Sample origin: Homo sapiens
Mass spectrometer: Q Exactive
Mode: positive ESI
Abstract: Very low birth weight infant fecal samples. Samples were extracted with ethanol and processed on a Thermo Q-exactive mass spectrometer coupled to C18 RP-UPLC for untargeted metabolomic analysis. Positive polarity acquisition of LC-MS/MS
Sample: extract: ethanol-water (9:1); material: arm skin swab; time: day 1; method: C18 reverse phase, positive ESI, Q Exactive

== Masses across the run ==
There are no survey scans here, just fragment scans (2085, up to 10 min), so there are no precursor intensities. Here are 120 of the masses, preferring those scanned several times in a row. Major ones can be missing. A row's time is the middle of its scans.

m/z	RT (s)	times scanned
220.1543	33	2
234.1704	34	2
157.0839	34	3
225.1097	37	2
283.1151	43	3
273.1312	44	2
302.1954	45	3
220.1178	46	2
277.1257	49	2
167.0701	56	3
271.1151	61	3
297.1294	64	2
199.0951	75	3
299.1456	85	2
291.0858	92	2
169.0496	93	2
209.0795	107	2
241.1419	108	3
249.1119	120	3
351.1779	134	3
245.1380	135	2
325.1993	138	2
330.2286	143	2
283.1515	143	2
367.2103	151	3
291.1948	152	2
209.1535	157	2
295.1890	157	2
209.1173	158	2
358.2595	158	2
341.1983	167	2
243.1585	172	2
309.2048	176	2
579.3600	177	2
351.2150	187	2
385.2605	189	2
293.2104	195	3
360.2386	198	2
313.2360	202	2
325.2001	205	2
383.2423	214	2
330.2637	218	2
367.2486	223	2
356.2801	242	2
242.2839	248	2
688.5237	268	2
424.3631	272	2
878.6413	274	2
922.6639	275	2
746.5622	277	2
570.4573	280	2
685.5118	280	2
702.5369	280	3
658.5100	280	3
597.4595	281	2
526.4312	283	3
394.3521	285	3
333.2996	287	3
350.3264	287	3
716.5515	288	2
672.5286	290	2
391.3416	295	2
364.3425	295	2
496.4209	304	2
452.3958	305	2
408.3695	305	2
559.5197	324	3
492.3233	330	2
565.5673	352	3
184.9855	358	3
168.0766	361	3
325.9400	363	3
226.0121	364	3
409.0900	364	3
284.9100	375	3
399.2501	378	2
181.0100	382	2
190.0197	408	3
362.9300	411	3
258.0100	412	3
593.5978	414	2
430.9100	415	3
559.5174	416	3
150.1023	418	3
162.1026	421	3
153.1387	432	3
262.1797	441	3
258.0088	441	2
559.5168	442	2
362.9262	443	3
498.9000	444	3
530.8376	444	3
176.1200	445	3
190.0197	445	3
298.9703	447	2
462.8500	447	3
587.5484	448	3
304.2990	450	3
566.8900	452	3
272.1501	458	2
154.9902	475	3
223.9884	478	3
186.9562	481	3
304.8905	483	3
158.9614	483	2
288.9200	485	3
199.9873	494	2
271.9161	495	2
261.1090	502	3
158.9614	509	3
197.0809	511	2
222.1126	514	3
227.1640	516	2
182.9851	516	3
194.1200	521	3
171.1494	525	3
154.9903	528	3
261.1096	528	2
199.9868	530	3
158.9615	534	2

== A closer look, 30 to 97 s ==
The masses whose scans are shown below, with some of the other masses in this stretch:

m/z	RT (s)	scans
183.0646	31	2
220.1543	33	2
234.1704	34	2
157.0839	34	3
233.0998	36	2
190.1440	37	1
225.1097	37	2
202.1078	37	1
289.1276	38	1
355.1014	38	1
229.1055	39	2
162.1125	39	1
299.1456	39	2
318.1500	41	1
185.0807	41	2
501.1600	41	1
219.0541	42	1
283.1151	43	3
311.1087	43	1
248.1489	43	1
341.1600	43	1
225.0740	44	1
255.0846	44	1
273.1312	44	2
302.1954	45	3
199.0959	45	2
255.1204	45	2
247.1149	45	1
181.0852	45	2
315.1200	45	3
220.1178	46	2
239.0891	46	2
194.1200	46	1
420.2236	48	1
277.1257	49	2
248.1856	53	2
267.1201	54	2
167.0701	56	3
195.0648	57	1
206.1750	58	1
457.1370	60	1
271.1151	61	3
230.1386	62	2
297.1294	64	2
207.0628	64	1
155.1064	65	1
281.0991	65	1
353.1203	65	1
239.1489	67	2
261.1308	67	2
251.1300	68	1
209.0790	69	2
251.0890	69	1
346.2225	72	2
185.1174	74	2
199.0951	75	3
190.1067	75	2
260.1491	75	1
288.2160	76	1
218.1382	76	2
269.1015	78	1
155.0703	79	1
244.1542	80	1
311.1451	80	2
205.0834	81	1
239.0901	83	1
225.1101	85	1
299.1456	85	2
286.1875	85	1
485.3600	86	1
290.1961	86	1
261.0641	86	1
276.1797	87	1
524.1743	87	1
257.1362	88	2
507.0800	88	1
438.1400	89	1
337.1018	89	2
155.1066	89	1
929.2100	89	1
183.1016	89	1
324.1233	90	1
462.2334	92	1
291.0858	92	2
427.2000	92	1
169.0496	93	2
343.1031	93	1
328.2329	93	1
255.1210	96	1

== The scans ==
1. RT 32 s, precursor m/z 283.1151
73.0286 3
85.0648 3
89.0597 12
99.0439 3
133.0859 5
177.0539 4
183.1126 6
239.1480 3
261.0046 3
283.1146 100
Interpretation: Likely formula C12H20O6 ([M+Na]+, ion C12H20NaO6+). (p = 0.74).
Assigned peaks:
m/z 73.0286 C3H5O2+
m/z 85.0648 C5H9O+
m/z 89.0597 C4H9O2+
m/z 99.0439 C5H7O2+
m/z 133.0859 C6H13O3+
m/z 177.0539 C10H9O3+
m/z 283.1146 precursor

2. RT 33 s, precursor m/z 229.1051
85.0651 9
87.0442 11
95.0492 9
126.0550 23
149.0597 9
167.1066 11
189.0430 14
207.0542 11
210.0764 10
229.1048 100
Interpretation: Ion formula probably C9H18NaO5+. This scan alone may not settle the call.

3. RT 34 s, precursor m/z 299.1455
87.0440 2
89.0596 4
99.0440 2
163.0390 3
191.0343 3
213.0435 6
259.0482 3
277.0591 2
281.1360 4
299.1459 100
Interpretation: Ion formula probably C13H24NaO6+. This scan alone may not settle the call.

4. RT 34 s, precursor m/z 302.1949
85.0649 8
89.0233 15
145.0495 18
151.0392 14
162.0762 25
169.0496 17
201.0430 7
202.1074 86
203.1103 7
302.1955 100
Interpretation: Ion formula probably C15H28NO5+. (p = 0.56).
Chance of each structure for C15H27NO5 [M+H]+:
0.22 CC1(C)CC(O)CC(C)(C)N1CCOC(=O)CCC(=O)O
0.08 CC1(C)CC(O)CC(C)(C)N1CCOC(=O)CCOC=O
0.70 other
Assigned peaks:
m/z 85.0649 C5H9O+
m/z 89.0233 C3H5O3+
m/z 145.0495 C6H9O4+
m/z 151.0392 C8H7O3+
m/z 162.0762 C6H12NO4+
m/z 202.1074 C9H16NO4+
m/z 302.1955 precursor

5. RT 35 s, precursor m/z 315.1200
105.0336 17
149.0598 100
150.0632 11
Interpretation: Candidate ion formulas, none certain: C13H19N2O7+, score 0.11.

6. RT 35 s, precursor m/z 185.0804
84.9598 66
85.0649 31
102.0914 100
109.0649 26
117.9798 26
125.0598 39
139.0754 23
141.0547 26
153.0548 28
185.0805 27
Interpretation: Ion formula C9H13O4+; adduct and structure open. (p = 0.99).
Assigned peaks:
m/z 85.0649 C5H9O+
m/z 109.0649 C7H9O+ (loss of C2H4O3)
m/z 125.0598 C7H9O2+ (loss of C2H4O2)
m/z 139.0754 C8H11O2+ (loss of CH2O2)
m/z 141.0547 C7H9O3+ (loss of C2H4O)
m/z 153.0548 C8H9O3+ (loss of CH4O)
m/z 185.0805 precursor

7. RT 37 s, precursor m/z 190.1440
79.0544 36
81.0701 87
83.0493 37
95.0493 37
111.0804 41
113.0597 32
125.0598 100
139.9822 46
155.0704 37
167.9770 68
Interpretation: Likely formula C9H16O3 ([M+NH4]+, ion C9H20NO3+). (p = 0.91).
Assigned peaks:
m/z 79.0544 C6H7+
m/z 81.0701 C6H9+
m/z 83.0493 C5H7O+
m/z 95.0493 C6H7O+
m/z 111.0804 C7H11O+
m/z 113.0597 C6H9O2+

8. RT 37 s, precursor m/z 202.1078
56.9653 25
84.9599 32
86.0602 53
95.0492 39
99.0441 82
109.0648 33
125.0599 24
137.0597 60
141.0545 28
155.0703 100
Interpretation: Likely 4-(4-oxopentanoylamino)butanoic acid, CC(=O)CCC(=O)NCCCC(=O)O (C9H15NO4, [M+H]+). (p = 0.72).
Chance of each structure for C9H15NO4 [M+H]+:
0.72 4-(4-oxopentanoylamino)butanoic acid, CC(=O)CCC(=O)NCCCC(=O)O
0.28 other
Assigned peaks:
m/z 86.0602 C4H8NO+
m/z 95.0492 C6H7O+
m/z 99.0441 C5H7O2+ (*C(=O)CCC(C)=O)
m/z 109.0648 C7H9O+ (loss of C2H7NO3)
m/z 125.0599 C7H9O2+ (loss of C2H7NO2)
m/z 137.0597 C8H9O2+
m/z 141.0545 C7H9O3+ (loss of C2H7NO)
m/z 155.0703 C8H11O3+ (loss of CH5NO)

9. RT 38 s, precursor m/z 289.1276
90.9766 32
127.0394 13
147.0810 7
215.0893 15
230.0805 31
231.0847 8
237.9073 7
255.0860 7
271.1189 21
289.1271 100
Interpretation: By mass alone: 127.0394 C6H7O3+.

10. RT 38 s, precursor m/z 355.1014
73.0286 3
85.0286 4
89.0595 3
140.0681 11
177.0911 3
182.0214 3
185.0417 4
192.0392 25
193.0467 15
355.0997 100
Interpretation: Likely formula C14H20O9 ([M+Na]+, ion C14H20NaO9+). (p = 0.74).
Chance of each structure for C14H20O9 [M+Na]+:
0.29 Leonuriside A, COc1cc(O)cc(OC)c1OC1OC(CO)C(O)C(O)C1O
0.17 Koaburaside, COc1cc(OC2OC(CO)C(O)C(O)C2O)cc(OC)c1O
0.54 other
Assigned peaks:
m/z 73.0286 C3H5O2+
m/z 85.0286 C4H5O2+
m/z 89.0595 C4H9O2+
m/z 177.0911 C11H13O2+
m/z 182.0214 C8H6O5+•
m/z 185.0417 C6H10NaO5+
m/z 192.0392 C8H9NaO4+•
m/z 193.0467 C8H10NaO4+
m/z 355.0997 precursor

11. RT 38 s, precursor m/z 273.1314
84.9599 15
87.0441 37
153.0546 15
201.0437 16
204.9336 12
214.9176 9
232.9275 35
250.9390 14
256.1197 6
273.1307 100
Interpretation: Ion formula probably C11H22NaO6+.

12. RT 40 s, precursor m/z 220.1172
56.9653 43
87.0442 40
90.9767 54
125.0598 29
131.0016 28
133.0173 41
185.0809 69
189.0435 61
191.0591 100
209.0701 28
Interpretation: Ion formula probably C9H18NO5+. Some main peaks are unassigned, so the spectrum may be mixed.

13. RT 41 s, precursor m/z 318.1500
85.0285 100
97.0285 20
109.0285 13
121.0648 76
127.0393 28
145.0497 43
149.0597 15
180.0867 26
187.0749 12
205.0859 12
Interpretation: By mass alone: 85.0285 C4H5O2+.

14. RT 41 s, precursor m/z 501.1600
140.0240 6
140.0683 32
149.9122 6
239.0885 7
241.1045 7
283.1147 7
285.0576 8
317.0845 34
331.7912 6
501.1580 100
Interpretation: Likely formula C20H30O13 ([M+Na]+, ion C20H30NaO13+). This scan alone may not settle the call. (p = 0.83).
Assigned peaks:
m/z 140.0240 C8H5NaO+•
m/z 239.0885 C10H16NaO5+
m/z 241.1045 C10H18NaO5+
m/z 283.1147 C12H20NaO6+
m/z 285.0576 C10H14NaO8+
m/z 317.0845 C11H18NaO9+
m/z 501.1580 precursor

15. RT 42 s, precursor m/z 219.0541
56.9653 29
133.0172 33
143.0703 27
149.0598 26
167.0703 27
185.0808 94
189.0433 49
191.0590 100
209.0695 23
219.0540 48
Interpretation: Reads as calcium adduct ion (CaC7H15O5+). This scan alone may not settle the call. (p = 0.95)

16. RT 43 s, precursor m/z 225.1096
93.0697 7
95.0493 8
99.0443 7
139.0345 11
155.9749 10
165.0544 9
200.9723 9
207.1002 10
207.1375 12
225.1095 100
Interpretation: Ion formula probably C10H18NaO4+. This scan alone may not settle the call.

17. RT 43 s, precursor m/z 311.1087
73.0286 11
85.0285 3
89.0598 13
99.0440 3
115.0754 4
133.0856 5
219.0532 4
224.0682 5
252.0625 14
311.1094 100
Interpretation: By mass alone: 89.0598 C4H9O2+, 85.0285 C4H5O2+, 73.0286 C3H5O2+.

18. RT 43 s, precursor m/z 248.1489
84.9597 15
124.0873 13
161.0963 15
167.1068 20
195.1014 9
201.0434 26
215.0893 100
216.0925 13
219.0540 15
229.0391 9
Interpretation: Ion formula probably C11H22NO5+. This scan alone may not settle the call. Some main peaks are unassigned, so the spectrum may be mixed.

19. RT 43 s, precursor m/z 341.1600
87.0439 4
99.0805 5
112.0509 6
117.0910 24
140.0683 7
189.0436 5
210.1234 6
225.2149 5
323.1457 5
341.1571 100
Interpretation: By mass alone: 87.0439 C4H7O2+. Candidate ion formulas, none certain: C18H21N4O3+, score 0.28.

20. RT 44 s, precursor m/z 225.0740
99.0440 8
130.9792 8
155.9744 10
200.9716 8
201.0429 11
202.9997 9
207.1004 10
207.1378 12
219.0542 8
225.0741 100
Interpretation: Ion formula probably C9H14NaO5+. This scan alone may not settle the call.

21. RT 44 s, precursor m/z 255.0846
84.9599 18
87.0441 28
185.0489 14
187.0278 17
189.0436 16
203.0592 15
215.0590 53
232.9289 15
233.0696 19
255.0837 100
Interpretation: Ion formula C10H16NaO6+; adduct and structure open. This scan alone may not settle the call.

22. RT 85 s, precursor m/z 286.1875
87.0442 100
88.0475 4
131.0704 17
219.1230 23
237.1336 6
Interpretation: Ion formula probably C11H28NO7+. This scan alone may not settle the call. (p = 0.62).
Assigned peaks:
m/z 87.0442 C4H7O2+
m/z 131.0704 C6H11O3+
m/z 219.1230 C10H19O5+
m/z 237.1336 C10H21O6+

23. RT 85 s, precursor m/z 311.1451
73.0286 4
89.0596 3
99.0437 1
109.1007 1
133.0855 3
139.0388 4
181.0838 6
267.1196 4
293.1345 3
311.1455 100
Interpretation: Ion formula probably C14H24NaO6+. This scan alone may not settle the call. (p = 0.68).
Assigned peaks:
m/z 73.0286 C3H5O2+
m/z 89.0596 C4H9O2+
m/z 99.0437 C5H7O2+
m/z 109.1007 C8H13+
m/z 133.0855 C6H13O3+
m/z 139.0388 C7H7O3+
m/z 181.0838 C8H14NaO3+
m/z 267.1196 C12H20NaO5+ (loss of C2H4O)
m/z 293.1345 C14H22NaO5+ (loss of H2O)
m/z 311.1455 precursor

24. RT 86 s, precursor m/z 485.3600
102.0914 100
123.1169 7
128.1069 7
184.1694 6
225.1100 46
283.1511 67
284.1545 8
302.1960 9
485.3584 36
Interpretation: Tentatively CC1(C)CC(OC(=O)CCC(=O)OC2CC(C)(C)N(CCO)C(C)(C)C2)CC(C)(C)N1CCO or a related isomer (C26H48N2O6, [M+H]+).

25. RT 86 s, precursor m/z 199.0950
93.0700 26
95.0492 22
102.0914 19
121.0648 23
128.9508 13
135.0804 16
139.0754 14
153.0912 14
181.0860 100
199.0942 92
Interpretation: By mass alone: 93.0700 C7H9+.

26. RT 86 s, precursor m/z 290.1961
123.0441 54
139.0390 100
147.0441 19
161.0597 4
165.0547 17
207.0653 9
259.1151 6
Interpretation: Ion formula probably C14H28NO5+. This scan alone may not settle the call. (p = 0.75).
Assigned peaks:
m/z 123.0441 C7H7O2+
m/z 139.0390 C7H7O3+
m/z 147.0441 C9H7O2+

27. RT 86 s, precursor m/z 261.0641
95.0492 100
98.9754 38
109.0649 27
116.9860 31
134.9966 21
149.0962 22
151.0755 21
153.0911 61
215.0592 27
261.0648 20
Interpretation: Reads as calcium adduct ion (CaC9H17O6+). (p = 0.55)

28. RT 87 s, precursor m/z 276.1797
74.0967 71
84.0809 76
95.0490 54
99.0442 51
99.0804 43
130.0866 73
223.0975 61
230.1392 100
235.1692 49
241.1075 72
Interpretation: Ion formula probably C13H26NO5+. This scan alone may not settle the call. (p = 0.88).
Assigned peaks:
m/z 74.0967 C4H12N+
m/z 84.0809 C5H10N+
m/z 95.0490 C6H7O+
m/z 99.0442 C5H7O2+
m/z 99.0804 C6H11O+
m/z 130.0866 C6H12NO2+
m/z 230.1392 C11H20NO4+ (loss of C2H6O)

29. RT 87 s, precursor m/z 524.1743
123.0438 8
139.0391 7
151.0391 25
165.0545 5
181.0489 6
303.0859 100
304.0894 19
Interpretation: Likely formula C24H26O12 ([M+NH4]+, ion C24H30NO12+). (p = 0.89).
Assigned peaks:
m/z 123.0438 C7H7O2+
m/z 139.0391 C7H7O3+
m/z 151.0391 C8H7O3+
m/z 165.0545 C9H9O3+
m/z 181.0489 C9H9O4+
m/z 303.0859 C16H15O6+

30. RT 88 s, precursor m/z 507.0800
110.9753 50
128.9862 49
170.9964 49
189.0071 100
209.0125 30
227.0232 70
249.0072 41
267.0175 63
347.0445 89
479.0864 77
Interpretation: Reads as metal adduct ion. (p = 0.75)

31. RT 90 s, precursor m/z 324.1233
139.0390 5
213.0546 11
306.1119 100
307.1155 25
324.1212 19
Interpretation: Ion formula probably C19H18NO4+. (p = 0.78).
Assigned peaks:
m/z 139.0390 C7H7O3+
m/z 213.0546 C13H9O3+
m/z 306.1119 C19H16NO3+ (loss of H2O)
m/z 324.1212 precursor

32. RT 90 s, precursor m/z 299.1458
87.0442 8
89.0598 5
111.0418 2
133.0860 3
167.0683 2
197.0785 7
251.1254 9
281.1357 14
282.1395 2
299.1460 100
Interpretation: Likely formula C13H24O6 ([M+Na]+, ion C13H24NaO6+). This scan alone may not settle the call. (p = 0.84).
Assigned peaks:
m/z 87.0442 C4H7O2+
m/z 89.0598 C4H9O2+
m/z 111.0418 C4H8NaO2+
m/z 133.0860 C6H13O3+
m/z 167.0683 C7H12NaO3+
m/z 197.0785 C8H14NaO4+
m/z 251.1254 C12H20NaO4+ (loss of CH4O2)
m/z 281.1357 C13H22NaO5+ (loss of H2O)
m/z 299.1460 precursor

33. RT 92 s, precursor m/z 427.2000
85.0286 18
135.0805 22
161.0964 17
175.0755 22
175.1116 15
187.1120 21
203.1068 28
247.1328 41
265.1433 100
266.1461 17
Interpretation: By mass alone: 85.0286 C4H5O2+.

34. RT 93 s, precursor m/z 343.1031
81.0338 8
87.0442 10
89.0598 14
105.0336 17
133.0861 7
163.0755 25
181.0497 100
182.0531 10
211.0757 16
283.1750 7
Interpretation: Tentatively COc1cc(C(=O)OCC2OC(O)C(O)C(O)C2O)cc(OC)c1O or a related isomer (C15H20O10, [M+H-H2O]+). (p = 0.54). Likely class: Tannins.
Assigned peaks:
m/z 81.0338 C5H5O+
m/z 87.0442 C4H7O2+
m/z 89.0598 C4H9O2+
m/z 105.0336 C7H5O+
m/z 133.0861 C6H13O3+
m/z 163.0755 C10H11O2+
m/z 181.0497 C9H9O4+
m/z 211.0757 C14H11O2+

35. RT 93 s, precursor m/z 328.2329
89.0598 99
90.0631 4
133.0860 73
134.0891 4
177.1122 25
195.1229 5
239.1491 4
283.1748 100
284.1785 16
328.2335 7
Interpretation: Tentatively CCOCCOCCOCCOCCOCCOCCO (C14H30O7, [M+NH4]+). (p = 0.63). Likely class: Organooxygen compounds.
Chance of each structure for C14H30O7 [M+NH4]+:
0.63 CCOCCOCCOCCOCCOCCOCCO
0.37 other
Assigned peaks:
m/z 89.0598 C4H9O2+
m/z 133.0860 C6H13O3+
m/z 177.1122 C8H17O4+
m/z 195.1229 C8H19O5+
m/z 239.1491 C10H23O6+ (loss of C4H11NO)
m/z 283.1748 C12H27O7+ (loss of C2H7N)
m/z 328.2335 precursor

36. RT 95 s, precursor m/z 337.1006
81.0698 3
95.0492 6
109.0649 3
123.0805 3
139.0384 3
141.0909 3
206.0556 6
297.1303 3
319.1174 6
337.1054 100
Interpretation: By mass alone: 81.0698 C6H9+.

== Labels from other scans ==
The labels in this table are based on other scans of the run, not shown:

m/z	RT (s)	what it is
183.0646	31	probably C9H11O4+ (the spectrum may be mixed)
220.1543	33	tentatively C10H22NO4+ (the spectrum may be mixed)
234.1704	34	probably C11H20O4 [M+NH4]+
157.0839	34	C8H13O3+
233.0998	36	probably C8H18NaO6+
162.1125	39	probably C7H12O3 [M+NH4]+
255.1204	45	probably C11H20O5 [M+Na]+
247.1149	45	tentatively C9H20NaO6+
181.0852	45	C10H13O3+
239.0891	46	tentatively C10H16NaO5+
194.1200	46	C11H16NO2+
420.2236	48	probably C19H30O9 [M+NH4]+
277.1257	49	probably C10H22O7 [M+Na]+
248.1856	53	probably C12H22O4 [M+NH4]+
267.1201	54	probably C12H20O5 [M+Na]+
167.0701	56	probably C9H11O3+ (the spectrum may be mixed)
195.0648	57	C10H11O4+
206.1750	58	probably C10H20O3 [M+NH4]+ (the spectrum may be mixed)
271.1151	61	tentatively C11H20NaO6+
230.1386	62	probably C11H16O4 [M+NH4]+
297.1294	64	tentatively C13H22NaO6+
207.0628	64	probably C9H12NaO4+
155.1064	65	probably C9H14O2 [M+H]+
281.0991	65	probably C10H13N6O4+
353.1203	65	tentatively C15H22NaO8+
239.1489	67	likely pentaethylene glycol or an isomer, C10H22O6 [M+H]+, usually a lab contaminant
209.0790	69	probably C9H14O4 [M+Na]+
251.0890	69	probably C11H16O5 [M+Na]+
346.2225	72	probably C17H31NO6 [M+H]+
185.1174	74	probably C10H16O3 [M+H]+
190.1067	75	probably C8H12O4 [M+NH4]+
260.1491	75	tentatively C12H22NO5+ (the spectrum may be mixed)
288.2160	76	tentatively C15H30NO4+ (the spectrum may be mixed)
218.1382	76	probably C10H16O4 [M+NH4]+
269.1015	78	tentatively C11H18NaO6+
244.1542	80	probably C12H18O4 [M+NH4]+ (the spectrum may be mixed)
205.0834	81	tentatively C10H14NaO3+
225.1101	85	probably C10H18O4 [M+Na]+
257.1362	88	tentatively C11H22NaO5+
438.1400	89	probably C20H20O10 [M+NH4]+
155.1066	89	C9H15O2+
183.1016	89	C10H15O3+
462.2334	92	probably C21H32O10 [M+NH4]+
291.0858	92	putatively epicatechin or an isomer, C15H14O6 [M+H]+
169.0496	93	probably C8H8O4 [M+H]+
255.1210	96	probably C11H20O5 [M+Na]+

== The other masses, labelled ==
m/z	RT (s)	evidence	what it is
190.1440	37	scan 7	probably C9H16O3 [M+NH4]+
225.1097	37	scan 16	tentatively C10H18NaO4+
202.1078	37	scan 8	likely 4-(4-oxopentanoylamino)butanoic acid, C9H15NO4 [M+H]+
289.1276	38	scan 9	not assigned
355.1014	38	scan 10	probably C14H20O9 [M+Na]+
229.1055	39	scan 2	tentatively C9H18NaO5+
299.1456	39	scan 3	tentatively C13H24NaO6+
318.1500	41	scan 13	not assigned
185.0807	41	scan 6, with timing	probably [M+H-NH3]+ of the molecule that gives 202.1078 (likely 4-(4-oxopentanoylamino)butanoic acid)
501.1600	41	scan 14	probably C20H30O13 [M+Na]+
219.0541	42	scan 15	probably a calcium adduct ion
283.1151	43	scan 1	probably C12H20O6 [M+Na]+
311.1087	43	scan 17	not assigned
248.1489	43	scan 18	tentatively C11H22NO5+ (the spectrum may be mixed)
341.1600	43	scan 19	not assigned
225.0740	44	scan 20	tentatively C9H14NaO5+
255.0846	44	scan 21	probably C10H16NaO6+
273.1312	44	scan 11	tentatively C11H22NaO6+
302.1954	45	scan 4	tentatively C15H28NO5+
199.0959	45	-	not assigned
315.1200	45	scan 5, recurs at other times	not assigned (perhaps background, or a peak's tail)
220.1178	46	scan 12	tentatively C9H18NO5+ (the spectrum may be mixed)
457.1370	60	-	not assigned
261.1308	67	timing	probably [M+Na]+ of the molecule that gives 239.1489 (likely pentaethylene glycol or an isomer), usually a lab contaminant
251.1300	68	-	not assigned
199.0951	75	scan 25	not assigned
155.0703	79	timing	probably [M+H-H2O]+ of the molecule that gives 190.1067 (C8H12O4)
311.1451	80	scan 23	tentatively C14H24NaO6+
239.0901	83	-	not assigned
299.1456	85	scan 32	probably C13H24O6 [M+Na]+
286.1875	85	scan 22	tentatively C11H28NO7+
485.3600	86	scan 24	tentatively CC1(C)CC(OC(=O)CCC(=O)OC2CC(C)(C)N(CCO)C(C)(C)C2)CC(C)(C)N1CCO or an isomer, C26H48N2O6 [M+H]+, usually a lab contaminant
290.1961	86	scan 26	tentatively C14H28NO5+
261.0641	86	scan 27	probably a calcium adduct ion
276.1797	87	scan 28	tentatively C13H26NO5+
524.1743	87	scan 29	probably C24H26O12 [M+NH4]+
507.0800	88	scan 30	probably a metal adduct ion
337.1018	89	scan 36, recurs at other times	not assigned (perhaps background, or a peak's tail)
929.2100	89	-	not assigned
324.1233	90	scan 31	tentatively C19H18NO4+
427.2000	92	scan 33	not assigned
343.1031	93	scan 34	tentatively COc1cc(C(=O)OCC2OC(O)C(O)C(O)C2O)cc(OC)c1O or an isomer, C15H20O10 [M+H-H2O]+
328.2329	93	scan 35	tentatively CCOCCOCCOCCOCCOCCOCCO, C14H30O7 [M+NH4]+, usually a lab contaminant

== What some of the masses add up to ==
- At 37 s, 2 masses probably come from one molecule, likely 4-(4-oxopentanoylamino)butanoic acid (C9H15NO4): 202.1078 [M+H]+ and 185.0807 [M+H-NH3]+.
- At 67 s, 2 masses probably come from one molecule, likely pentaethylene glycol or an isomer (C10H22O6), usually a lab contaminant: 239.1489 [M+H]+ and 261.1308 [M+Na]+.
- At 75 s, 2 masses probably come from one molecule, C8H12O4: 190.1067 [M+NH4]+ and 155.0703 [M+H-H2O]+.